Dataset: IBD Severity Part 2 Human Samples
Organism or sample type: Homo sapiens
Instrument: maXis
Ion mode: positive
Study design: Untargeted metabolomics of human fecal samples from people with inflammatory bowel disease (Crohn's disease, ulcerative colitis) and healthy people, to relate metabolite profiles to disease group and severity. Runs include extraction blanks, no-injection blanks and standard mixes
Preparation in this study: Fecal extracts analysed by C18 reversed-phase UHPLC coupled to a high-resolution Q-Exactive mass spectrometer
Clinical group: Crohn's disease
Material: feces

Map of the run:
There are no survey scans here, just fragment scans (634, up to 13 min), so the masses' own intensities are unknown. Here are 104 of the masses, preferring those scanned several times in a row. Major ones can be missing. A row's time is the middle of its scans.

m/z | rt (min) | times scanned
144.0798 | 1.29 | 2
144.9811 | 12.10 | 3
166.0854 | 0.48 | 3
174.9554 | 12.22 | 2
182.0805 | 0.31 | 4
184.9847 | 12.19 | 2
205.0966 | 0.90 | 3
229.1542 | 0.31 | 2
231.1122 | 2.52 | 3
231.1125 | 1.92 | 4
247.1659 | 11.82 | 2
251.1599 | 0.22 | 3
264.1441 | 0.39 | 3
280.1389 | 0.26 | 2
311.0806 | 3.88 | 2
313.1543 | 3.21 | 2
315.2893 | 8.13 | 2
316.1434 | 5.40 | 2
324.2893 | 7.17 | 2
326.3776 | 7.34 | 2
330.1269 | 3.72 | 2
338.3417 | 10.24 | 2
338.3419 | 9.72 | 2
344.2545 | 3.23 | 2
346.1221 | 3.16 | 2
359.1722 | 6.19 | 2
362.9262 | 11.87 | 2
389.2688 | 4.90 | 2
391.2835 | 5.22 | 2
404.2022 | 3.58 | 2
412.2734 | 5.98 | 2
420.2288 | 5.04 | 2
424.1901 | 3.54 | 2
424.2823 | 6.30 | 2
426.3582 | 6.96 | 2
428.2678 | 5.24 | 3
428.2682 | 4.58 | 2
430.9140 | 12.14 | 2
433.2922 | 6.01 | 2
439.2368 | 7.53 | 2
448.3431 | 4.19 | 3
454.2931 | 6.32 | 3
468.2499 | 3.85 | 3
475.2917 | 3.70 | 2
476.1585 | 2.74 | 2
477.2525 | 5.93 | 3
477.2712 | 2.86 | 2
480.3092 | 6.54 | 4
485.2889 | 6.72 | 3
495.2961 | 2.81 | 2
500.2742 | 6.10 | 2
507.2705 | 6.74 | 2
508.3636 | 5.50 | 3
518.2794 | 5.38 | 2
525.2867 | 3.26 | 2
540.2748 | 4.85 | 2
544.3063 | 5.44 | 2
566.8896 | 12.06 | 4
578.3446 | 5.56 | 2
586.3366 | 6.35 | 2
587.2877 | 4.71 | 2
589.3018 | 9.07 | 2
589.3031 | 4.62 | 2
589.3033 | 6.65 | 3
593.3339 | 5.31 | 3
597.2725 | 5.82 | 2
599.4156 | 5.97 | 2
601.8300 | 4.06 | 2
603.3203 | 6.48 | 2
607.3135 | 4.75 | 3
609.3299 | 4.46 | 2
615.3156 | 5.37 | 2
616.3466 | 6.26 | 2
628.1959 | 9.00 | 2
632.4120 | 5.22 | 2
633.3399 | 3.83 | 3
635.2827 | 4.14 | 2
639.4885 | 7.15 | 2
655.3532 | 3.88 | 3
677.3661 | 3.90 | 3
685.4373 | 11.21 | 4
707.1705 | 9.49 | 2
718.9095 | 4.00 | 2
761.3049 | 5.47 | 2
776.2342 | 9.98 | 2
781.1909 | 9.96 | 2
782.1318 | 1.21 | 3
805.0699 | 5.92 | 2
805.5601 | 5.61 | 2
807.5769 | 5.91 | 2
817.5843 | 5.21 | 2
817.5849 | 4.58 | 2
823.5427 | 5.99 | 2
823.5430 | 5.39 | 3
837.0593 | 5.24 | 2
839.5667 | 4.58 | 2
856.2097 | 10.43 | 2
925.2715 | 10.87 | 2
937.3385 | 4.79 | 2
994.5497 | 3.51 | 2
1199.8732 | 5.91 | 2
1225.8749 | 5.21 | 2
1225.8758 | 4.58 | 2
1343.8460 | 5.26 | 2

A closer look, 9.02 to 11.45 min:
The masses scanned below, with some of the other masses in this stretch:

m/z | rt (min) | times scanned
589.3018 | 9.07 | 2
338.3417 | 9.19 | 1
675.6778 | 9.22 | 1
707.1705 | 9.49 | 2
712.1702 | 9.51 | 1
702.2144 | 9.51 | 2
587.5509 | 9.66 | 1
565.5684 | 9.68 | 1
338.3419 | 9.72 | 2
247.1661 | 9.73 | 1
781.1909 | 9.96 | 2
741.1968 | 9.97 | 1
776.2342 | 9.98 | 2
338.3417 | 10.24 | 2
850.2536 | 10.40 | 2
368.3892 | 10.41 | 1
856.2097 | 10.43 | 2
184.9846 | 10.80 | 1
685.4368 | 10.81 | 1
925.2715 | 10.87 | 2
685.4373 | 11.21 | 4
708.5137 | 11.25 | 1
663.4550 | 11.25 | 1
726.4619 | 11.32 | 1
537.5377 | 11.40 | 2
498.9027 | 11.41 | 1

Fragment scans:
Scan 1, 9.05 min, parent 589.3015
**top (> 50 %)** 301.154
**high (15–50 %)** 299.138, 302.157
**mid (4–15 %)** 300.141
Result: Ion C33H41N4O6+, likely [M+H]+ of C33H40N4O6; structure open. Class: Tetrapyrroles and derivatives.
Annotated peaks:
  299.138 C17H19N2O3+
Candidates for C33H40N4O6 [M+H]+, with the chance of each:
  0.25 CCC1=C(C)C(=Cc2[nH]c(Cc3[nH]c(C=C4NC(=O)C(CC)=C4C)c(C)c3CCC(=O)O)c(CCC(=O)O)c2C)NC1=O
  0.20 CCC1=C(C)C(=Cc2[nH]c(Cc3[nH]c(C=C4NC(=O)C(C)=C4CC)c(C)c3CCC(=O)O)c(CCC(=O)O)c2C)NC1=O
  0.06 CCC1=C(C)C(=O)N=C1Cc1[nH]c(Cc2[nH]c(CC3=NC(=O)C(C)=C3CC)c(C)c2CCC(=O)O)c(CCC(=O)O)c1C
  0.04 CCC1=C(C)C(=O)NC1=Cc1[nH]c(Cc2[nH]c(CC3=NC(=O)C(C)=C3CC)c(CCC(=O)O)c2C)c(C)c1CCC(=O)O
  0.45 something else

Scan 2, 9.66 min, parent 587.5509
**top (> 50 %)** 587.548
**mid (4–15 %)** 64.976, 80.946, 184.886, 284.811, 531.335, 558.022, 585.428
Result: Ion formula C36H72N2NaO2+; adduct and structure open. This ion alone may not settle the call.

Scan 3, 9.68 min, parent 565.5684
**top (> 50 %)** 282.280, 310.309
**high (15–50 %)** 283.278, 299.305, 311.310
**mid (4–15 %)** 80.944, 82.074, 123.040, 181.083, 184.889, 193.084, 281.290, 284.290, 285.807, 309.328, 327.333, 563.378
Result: Best ion formula, uncertain: C36H73N2O2+. The call may need more than this one scan.

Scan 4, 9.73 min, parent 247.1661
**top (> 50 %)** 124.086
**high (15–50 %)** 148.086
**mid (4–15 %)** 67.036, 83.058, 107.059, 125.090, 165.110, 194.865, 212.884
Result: Best ion formula, uncertain: C12H19N6+.
Annotated peaks:
  107.059 C6H7N2+ (C6H12N4 lost)
  124.086 C6H10N3+ (C6H9N3 lost)
  148.086 C8H10N3+ (C4H9N3 lost)

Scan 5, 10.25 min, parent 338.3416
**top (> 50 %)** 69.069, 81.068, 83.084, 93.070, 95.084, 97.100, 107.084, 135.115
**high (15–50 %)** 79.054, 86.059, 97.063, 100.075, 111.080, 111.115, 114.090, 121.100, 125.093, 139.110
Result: Ion C22H44NO+, likely [M+H]+ of C22H43NO; structure open. Class: Fatty Acyls.
Annotated peaks:
  69.069 C5H9+
  79.054 C6H7+
  81.068 C6H9+
  83.084 C6H11+
  86.059 C4H8NO+
  93.070 C7H9+
  95.084 C7H11+
  97.063 C6H9O+
  97.100 C7H13+
  100.075 C5H10NO+
  107.084 C8H11+
  111.080 C7H11O+
  111.115 C8H15+
  114.090 C6H12NO+
  121.100 C9H13+
  135.115 C10H15+
  139.110 C9H15O+ (C13H29N lost)

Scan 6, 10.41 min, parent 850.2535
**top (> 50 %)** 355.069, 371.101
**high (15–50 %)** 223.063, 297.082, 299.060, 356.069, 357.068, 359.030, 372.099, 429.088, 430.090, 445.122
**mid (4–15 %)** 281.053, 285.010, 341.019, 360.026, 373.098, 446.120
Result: Likely siloxane background ion.

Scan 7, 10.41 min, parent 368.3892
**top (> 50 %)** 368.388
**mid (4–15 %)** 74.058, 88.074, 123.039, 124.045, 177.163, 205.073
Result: Ion formula C24H50NO+; adduct and structure open. A better scan would help confirm this.

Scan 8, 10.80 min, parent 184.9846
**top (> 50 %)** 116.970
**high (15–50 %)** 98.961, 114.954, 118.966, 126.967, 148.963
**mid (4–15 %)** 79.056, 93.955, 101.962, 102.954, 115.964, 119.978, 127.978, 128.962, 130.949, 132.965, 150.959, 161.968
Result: Likely inorganic or metal-containing ion.

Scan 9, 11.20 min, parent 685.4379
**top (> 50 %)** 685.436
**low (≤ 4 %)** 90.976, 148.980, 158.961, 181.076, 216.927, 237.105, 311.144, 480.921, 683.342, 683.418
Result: Ion formula C42H63NaO4P+; adduct and structure open. This ion alone may not settle the call.

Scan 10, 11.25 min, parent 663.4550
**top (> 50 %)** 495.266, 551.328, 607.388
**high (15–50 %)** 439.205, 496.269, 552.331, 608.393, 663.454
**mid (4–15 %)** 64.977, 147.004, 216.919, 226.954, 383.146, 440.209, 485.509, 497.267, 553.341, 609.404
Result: Level 2: Tris(2,4-di-tert-butylphenyl)phosphate | C42H63O4P | [M+H]+ | CC(C)(C)c1ccc(OP(=O)(Oc2ccc(C(C)(C)C)cc2C(C)(C)C)Oc2ccc(C(C)(C)C)cc2C(C)(C)C)c(C(C)(C)C)c1.
Annotated peaks:
  495.266 C30H40O4P+ (C12H24 lost)
  551.328 C34H48O4P+ (C8H16 lost)
  607.388 C38H56O4P+ (C4H8 lost)
  609.404 C38H58O4P+ (C4H6 lost)
  663.454 precursor

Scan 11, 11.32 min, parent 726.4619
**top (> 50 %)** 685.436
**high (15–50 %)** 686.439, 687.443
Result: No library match. Tentative formulas, best first: C35H68NO14+ 0.11.

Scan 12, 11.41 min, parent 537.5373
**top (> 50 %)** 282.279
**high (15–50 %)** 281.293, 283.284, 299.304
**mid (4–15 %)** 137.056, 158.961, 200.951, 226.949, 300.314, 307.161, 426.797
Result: Ion formula C34H69N2O2+; adduct and structure open. A better scan would help confirm this.

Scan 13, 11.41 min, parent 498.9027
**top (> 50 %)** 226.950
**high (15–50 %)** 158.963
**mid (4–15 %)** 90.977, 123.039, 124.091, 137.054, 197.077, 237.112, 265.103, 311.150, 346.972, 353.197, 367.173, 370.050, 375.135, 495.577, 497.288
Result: Likely salt cluster ion.

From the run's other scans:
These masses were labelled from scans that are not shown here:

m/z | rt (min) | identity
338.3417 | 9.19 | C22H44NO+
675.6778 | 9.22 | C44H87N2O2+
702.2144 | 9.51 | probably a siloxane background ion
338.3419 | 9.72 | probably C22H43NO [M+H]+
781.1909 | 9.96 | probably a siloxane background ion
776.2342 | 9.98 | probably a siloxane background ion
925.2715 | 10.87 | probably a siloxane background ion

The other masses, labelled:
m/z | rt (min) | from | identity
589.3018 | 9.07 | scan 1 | probably C33H40N4O6 [M+H]+
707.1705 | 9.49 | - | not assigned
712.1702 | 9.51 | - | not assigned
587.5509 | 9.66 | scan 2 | probably C36H72N2NaO2+
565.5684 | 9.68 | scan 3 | tentatively C36H73N2O2+
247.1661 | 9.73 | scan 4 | tentatively C12H19N6+
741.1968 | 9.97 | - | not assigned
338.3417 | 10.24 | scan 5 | probably C22H43NO [M+H]+
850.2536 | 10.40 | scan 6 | probably a siloxane background ion
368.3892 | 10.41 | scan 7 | probably C24H50NO+
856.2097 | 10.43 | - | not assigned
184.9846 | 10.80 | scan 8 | probably an inorganic or metal-containing ion
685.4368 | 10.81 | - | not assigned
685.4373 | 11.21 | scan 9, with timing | probably [M+Na]+ of the molecule that gives 663.4550 (putatively Tris(2,4-di-tert-butylphenyl)phosphate), usually a lab contaminant
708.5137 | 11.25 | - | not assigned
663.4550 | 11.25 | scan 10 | putatively Tris(2,4-di-tert-butylphenyl)phosphate, C42H63O4P [M+H]+, usually a lab contaminant
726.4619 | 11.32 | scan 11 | not assigned
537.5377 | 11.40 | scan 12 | probably C34H69N2O2+
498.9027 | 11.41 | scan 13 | probably a salt cluster ion

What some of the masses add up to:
- At 11.25 min, 2 masses probably come from one molecule, putatively Tris(2,4-di-tert-butylphenyl)phosphate (C42H63O4P), usually a lab contaminant: 663.4550 [M+H]+ and 685.4373 [M+Na]+.